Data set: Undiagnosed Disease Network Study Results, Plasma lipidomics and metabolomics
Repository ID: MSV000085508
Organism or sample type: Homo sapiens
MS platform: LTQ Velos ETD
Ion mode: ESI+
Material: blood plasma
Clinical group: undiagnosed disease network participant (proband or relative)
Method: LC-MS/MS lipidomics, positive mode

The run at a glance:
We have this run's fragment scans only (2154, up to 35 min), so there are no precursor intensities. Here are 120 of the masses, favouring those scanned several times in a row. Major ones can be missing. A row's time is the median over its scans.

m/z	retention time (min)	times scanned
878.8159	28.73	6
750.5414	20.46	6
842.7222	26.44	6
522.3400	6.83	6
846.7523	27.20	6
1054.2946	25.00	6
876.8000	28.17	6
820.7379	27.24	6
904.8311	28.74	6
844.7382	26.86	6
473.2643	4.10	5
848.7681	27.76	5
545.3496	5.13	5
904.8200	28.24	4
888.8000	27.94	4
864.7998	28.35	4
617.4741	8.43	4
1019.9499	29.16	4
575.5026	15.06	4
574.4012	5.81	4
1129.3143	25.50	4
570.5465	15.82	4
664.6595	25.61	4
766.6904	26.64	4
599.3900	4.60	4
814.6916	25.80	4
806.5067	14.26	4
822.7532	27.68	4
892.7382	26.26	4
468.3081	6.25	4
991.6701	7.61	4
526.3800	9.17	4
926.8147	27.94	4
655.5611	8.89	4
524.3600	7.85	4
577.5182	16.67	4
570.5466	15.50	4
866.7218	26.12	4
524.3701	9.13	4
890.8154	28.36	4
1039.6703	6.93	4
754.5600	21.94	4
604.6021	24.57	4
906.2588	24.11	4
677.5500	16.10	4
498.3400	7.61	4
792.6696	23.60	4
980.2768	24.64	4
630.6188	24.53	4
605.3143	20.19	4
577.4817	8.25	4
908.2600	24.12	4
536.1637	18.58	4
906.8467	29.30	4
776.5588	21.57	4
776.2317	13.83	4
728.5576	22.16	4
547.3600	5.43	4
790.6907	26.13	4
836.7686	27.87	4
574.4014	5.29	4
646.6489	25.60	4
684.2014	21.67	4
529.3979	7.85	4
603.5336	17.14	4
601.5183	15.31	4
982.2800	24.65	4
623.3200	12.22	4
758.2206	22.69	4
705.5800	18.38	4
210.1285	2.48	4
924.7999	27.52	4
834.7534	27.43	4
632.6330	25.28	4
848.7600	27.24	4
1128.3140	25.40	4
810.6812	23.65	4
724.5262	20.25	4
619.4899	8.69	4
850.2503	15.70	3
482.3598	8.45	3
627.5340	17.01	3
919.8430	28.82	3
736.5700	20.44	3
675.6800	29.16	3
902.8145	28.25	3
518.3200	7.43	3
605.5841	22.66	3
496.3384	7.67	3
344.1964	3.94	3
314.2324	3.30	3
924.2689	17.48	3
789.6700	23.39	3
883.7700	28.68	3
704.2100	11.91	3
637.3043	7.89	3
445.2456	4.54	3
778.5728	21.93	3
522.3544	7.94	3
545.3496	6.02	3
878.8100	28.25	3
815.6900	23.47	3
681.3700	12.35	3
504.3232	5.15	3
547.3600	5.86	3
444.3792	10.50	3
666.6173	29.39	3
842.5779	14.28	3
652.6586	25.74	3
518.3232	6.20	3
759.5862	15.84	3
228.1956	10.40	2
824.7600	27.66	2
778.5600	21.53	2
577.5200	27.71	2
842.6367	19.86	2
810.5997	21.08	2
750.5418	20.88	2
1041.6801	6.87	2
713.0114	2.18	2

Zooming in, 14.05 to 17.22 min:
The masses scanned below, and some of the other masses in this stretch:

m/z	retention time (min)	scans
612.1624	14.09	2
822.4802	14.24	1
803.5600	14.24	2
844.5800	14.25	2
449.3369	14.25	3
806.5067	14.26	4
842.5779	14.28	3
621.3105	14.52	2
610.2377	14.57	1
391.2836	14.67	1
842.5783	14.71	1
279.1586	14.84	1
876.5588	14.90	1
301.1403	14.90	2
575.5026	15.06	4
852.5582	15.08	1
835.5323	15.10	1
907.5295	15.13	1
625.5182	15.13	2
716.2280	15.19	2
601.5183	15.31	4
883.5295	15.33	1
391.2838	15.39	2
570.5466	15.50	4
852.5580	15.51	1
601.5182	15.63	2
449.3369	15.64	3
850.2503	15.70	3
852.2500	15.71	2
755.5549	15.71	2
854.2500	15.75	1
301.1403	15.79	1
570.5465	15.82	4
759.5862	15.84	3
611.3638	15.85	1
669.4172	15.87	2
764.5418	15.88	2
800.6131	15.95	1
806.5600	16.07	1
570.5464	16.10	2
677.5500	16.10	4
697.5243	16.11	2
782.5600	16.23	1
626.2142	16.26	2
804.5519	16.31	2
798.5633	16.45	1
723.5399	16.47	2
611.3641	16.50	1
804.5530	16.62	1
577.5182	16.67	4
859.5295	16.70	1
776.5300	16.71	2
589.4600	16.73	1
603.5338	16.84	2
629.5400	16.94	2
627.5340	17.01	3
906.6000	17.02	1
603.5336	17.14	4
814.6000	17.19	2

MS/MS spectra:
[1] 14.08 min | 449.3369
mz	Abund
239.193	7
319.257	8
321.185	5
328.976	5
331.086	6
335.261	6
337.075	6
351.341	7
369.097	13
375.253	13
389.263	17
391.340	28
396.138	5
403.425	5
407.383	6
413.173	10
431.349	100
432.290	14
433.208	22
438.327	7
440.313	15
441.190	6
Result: Best ion formula, uncertain: C26H45N2O4+. A better scan would help confirm this. Much of the strong signal is not assigned to this ion.

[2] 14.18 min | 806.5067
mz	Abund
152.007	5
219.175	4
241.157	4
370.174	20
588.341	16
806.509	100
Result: Tentatively CC(C)Cc1cc(Cn2c(=O)n(Cc3cc(CC(C)C)c(O)c(C(C)(C)C)c3)c(=O)n(Cc3cc(CC(C)C)c(O)c(C(C)(C)C)c3)c2=O)cc(C(C)(C)C)c1O or a related isomer (C48H69N3O6, [M+Na]+). Confidence 0.51.
Assigned peaks:
- m/z 152.007 C3H3N3NaO3+
- m/z 219.175 C15H23O+
- m/z 241.157 C15H22NaO+
- m/z 370.174 C18H25N3NaO4+
- m/z 588.341 C33H47N3NaO5+
- m/z 806.509 C48H69N3NaO6+ precursor

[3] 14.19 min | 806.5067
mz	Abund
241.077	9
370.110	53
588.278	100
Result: Best ion formula, uncertain: C48H69N3NaO6+. A better scan would help confirm this. Much of the strong signal is not assigned to this ion.

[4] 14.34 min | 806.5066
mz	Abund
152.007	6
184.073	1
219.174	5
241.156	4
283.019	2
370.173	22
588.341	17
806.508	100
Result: Tentatively CC(C)Cc1cc(Cn2c(=O)n(Cc3cc(CC(C)C)c(O)c(C(C)(C)C)c3)c(=O)n(Cc3cc(CC(C)C)c(O)c(C(C)(C)C)c3)c2=O)cc(C(C)(C)C)c1O or a related isomer (C48H69N3O6, [M+Na]+). Confidence 0.51.
Assigned peaks:
- m/z 152.007 C3H3N3NaO3+
- m/z 219.174 C15H23O+
- m/z 241.156 C15H22NaO+
- m/z 370.173 C18H25N3NaO4+
- m/z 588.341 C33H47N3NaO5+
- m/z 806.508 C48H69N3NaO6+ precursor

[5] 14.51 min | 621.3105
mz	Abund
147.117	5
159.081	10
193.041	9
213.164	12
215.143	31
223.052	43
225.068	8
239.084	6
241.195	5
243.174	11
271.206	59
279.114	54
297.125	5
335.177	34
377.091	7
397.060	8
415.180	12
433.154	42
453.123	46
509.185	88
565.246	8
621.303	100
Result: Small ions: 147.117 C11H15+. Candidate ion formulas, none certain: C33H51O7P2+ 0.09.

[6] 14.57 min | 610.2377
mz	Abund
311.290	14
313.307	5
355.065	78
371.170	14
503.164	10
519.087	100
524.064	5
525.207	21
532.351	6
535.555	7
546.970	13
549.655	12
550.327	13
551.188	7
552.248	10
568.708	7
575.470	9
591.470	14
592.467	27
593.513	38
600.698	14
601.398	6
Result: Likely siloxane background ion. A better scan would help confirm this. Confidence 0.93.

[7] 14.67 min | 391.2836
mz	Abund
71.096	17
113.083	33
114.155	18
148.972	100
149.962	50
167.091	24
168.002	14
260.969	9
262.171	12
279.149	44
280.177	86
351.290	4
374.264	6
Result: Best ion formula, uncertain: C24H39O4+. A better scan would help confirm this. Much of the strong signal is not assigned to this ion.

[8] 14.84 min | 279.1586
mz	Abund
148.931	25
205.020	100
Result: Best ion formula, uncertain: C16H23O4+. Much of the strong signal is not assigned to this ion.

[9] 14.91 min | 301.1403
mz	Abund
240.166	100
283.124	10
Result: Best ion formula, uncertain: C16H22NaO4+. This ion alone may not settle the call. Much of the strong signal is not assigned to this ion.

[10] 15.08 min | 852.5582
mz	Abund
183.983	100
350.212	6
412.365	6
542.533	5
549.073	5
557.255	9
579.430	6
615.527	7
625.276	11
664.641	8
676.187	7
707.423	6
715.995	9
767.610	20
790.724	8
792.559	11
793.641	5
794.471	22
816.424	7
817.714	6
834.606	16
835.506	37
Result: Best ion formula, uncertain: C48H79NNaO10+. This ion alone may not settle the call.

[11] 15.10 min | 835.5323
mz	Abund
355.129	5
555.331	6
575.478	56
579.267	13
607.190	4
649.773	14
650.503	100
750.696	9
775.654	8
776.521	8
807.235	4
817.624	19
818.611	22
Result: Best ion formula, uncertain: C48H76NaO10+. Confidence 0.54.
Assigned peaks:
- m/z 575.478 C38H64NaO2+
- m/z 650.503 C44H67NaO2+•

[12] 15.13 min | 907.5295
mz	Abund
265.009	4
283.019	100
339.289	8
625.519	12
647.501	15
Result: Ion C47H81NaO13P+, likely [M+Na]+ of C47H81O13P; structure open. Confidence 0.98.
Assigned peaks:
- m/z 265.009 C6H11NaO8P+
- m/z 283.019 C6H13NaO9P+
- m/z 339.289 C21H39O3+

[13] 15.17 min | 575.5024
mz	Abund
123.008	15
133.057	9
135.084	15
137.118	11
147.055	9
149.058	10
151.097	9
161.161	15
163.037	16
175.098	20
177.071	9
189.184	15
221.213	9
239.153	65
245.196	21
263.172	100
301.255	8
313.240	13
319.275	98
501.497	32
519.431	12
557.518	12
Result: Best ion formula, uncertain: C37H67O4+. A better scan would help confirm this. Much of the strong signal is not assigned to this ion.

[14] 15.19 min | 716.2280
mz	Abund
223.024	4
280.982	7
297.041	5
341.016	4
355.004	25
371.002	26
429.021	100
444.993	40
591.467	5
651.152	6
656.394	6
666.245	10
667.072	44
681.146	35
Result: Likely siloxane background ion. A better scan would help confirm this. Confidence 0.93.

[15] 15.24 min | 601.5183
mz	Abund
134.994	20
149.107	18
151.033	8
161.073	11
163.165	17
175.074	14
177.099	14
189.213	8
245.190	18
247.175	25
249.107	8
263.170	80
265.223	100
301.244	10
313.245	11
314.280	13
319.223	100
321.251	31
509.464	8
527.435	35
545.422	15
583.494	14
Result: Best ion formula, uncertain: C39H69O4+. A better scan would help confirm this. Much of the strong signal is not assigned to this ion.

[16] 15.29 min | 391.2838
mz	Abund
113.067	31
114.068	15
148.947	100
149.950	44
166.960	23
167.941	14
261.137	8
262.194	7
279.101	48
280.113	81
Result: Best ion formula, uncertain: C24H39O4+. A better scan would help confirm this. Much of the strong signal is not assigned to this ion.

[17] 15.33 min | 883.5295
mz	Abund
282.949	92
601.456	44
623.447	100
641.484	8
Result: Probably PI 36:3, C45H81O13P, as [M+Na]+. A better scan would help confirm this. Confidence 0.73.
Assigned peaks:
- m/z 282.949 C6H4O11P+
- m/z 601.456 C32H67NaO6P+
- m/z 623.447 C34H64NaO8+

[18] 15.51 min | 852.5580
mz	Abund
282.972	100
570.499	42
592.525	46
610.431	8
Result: Probably PI 34:2, C43H79O13P, as [M+NH4]+. This ion alone may not settle the call. Confidence 0.73.
Assigned peaks:
- m/z 610.431 C34H60NO8+

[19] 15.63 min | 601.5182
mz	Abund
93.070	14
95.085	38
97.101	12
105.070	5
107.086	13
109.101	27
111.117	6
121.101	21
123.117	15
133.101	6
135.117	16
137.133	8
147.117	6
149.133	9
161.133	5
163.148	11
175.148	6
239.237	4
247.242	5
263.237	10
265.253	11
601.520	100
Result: Ion C39H69O4+, likely [M+H-H2O]+ of C39H70O5; structure open. Confidence 0.83.
Assigned peaks:
- m/z 93.070 C7H9+
- m/z 95.085 C7H11+
- m/z 97.101 C7H13+
- m/z 105.070 C8H9+
- m/z 107.086 C8H11+
- m/z 109.101 C8H13+
- m/z 111.117 C8H15+
- m/z 121.101 C9H13+
- m/z 123.117 C9H15+
- m/z 133.101 C10H13+
- m/z 135.117 C10H15+
- m/z 137.133 C10H17+
- m/z 147.117 C11H15+
- m/z 149.133 C11H17+
- m/z 161.133 C12H17+
- m/z 163.148 C12H19+
- m/z 175.148 C13H19+
- m/z 239.237 C16H31O+
- m/z 247.242 C18H31+
- m/z 263.237 C18H31O+
- m/z 265.253 C18H33O+
- m/z 601.520 C39H69O4+ precursor

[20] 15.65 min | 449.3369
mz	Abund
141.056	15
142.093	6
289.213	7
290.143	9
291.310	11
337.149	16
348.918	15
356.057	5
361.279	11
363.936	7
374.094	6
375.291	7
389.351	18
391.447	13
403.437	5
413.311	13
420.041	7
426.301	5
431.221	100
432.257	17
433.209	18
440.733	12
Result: Best ion formula, uncertain: C26H45N2O4+. A better scan would help confirm this. Much of the strong signal is not assigned to this ion.

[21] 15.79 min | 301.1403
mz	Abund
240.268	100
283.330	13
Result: Best ion formula, uncertain: C16H22NaO4+. A better scan would help confirm this. Much of the strong signal is not assigned to this ion.

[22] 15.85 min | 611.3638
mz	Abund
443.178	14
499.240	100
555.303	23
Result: Best ion formula, uncertain: C40H52O3P+. Confidence 0.66. Likely class: Benzene and substituted derivatives.
Structure candidates for C40H51O3P [M+H]+, most likely first:
- CC(C)(C)c1ccc(OP(Oc2ccc(-c3ccccc3)cc2)Oc2ccc(C(C)(C)C)cc2C(C)(C)C)c(C(C)(C)C)c1 (in silico): 10%
- none of these: 90%
Assigned peaks:
- m/z 443.178 C28H28O3P+
- m/z 499.240 C32H36O3P+
- m/z 555.303 C36H44O3P+ loss of C4H8

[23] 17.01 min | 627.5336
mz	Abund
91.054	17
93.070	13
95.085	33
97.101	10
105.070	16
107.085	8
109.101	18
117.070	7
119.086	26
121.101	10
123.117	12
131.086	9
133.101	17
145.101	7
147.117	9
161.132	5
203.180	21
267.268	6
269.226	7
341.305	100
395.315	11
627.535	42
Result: Ion formula C41H71O4+; adduct and structure open. Confidence 0.96. Likely class: Glycerolipids.
Assigned peaks:
- m/z 91.054 C7H7+
- m/z 93.070 C7H9+
- m/z 95.085 C7H11+
- m/z 97.101 C7H13+
- m/z 105.070 C8H9+
- m/z 107.085 C8H11+
- m/z 109.101 C8H13+
- m/z 117.070 C9H9+
- m/z 119.086 C9H11+
- m/z 121.101 C9H13+
- m/z 123.117 C9H15+
- m/z 131.086 C10H11+
- m/z 133.101 C10H13+
- m/z 145.101 C11H13+
- m/z 147.117 C11H15+
- m/z 161.132 C12H17+
- m/z 203.180 C15H23+
- m/z 267.268 C18H35O+
- m/z 269.226 C20H29+
- m/z 341.305 C21H41O3+
- m/z 395.315 C24H43O4+
- m/z 627.535 C41H71O4+ precursor

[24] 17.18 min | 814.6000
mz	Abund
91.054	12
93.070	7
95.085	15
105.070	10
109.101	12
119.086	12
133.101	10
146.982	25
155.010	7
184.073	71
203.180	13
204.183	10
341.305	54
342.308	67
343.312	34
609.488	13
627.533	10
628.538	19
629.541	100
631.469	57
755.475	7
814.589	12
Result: Small ions: 133.101 C10H13+, 119.086 C9H11+, 109.101 C8H13+, 105.070 C8H9+, 95.085 C7H11+, 93.070 C7H9+, 91.054 C7H7+.

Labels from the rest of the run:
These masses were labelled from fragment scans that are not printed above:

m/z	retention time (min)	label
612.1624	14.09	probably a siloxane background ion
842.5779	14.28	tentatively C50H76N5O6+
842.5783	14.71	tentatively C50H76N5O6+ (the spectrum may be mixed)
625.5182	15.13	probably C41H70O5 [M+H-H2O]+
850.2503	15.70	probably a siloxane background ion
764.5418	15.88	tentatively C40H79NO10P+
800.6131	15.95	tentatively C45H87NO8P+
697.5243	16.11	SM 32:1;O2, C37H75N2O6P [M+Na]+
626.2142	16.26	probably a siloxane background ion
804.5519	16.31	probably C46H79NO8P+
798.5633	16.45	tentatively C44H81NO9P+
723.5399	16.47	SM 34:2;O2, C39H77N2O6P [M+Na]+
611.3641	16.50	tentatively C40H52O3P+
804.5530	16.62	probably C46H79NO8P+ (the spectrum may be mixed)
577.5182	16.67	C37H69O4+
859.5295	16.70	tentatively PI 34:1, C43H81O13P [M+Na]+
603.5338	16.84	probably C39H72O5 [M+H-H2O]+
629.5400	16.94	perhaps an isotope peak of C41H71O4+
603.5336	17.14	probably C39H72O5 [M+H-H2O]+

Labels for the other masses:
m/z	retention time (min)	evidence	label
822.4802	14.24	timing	probably [M+K]+ of the molecule that gives 806.5067 (C48H69N3O6), usually a lab contaminant
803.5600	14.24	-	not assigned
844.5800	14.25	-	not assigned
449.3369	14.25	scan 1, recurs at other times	tentatively C26H45N2O4+ (the spectrum may be mixed) (perhaps background, or a peak's tail)
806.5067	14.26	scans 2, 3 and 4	tentatively CC(C)Cc1cc(Cn2c(=O)n(Cc3cc(CC(C)C)c(O)c(C(C)(C)C)c3)c(=O)n(Cc3cc(CC(C)C)c(O)c(C(C)(C)C)c3)c2=O)cc(C(C)(C)C)c1O or an isomer, C48H69N3O6 [M+Na]+, usually a lab contaminant
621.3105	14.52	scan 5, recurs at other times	not assigned (perhaps background, or a peak's tail)
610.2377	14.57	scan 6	probably a siloxane background ion
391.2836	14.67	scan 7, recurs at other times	tentatively C24H39O4+ (the spectrum may be mixed) (perhaps background, or a peak's tail)
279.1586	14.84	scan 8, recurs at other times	tentatively C16H23O4+ (the spectrum may be mixed) (perhaps background, or a peak's tail)
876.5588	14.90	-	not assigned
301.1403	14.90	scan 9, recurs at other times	tentatively C16H22NaO4+ (the spectrum may be mixed) (perhaps background, or a peak's tail)
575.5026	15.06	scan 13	tentatively C37H67O4+ (the spectrum may be mixed)
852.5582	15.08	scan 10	tentatively C48H79NNaO10+
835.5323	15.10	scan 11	tentatively C48H76NaO10+
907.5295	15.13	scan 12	probably C47H81O13P [M+Na]+
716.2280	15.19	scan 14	probably a siloxane background ion
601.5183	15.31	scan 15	tentatively C39H69O4+ (the spectrum may be mixed)
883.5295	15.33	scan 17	likely PI 36:3, C45H81O13P [M+Na]+
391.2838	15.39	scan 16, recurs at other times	tentatively C24H39O4+ (the spectrum may be mixed) (perhaps background, or a peak's tail)
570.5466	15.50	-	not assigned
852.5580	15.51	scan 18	likely PI 34:2, C43H79O13P [M+NH4]+
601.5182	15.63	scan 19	probably C39H70O5 [M+H-H2O]+
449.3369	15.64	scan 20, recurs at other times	tentatively C26H45N2O4+ (the spectrum may be mixed) (perhaps background, or a peak's tail)
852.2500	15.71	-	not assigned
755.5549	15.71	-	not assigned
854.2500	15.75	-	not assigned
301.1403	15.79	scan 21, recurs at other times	tentatively C16H22NaO4+ (the spectrum may be mixed) (perhaps background, or a peak's tail)
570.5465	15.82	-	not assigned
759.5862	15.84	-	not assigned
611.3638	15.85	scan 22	tentatively C40H52O3P+
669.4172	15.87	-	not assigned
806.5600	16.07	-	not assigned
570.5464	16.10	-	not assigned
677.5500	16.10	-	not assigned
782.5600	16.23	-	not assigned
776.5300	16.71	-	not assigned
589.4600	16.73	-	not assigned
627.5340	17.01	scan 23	C41H71O4+
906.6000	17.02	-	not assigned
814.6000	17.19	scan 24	not assigned

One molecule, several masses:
- At 14.26 min, 2 masses probably come from one molecule, tentatively CC(C)Cc1cc(Cn2c(=O)n(Cc3cc(CC(C)C)c(O)c(C(C)(C)C)c3)c(=O)n(Cc3cc(CC(C)C)c(O)c(C(C)(C)C)c3)c2=O)cc(C(C)(C)C)c1O or an isomer (C48H69N3O6), usually a lab contaminant: 806.5067 [M+Na]+ and 822.4802 [M+K]+.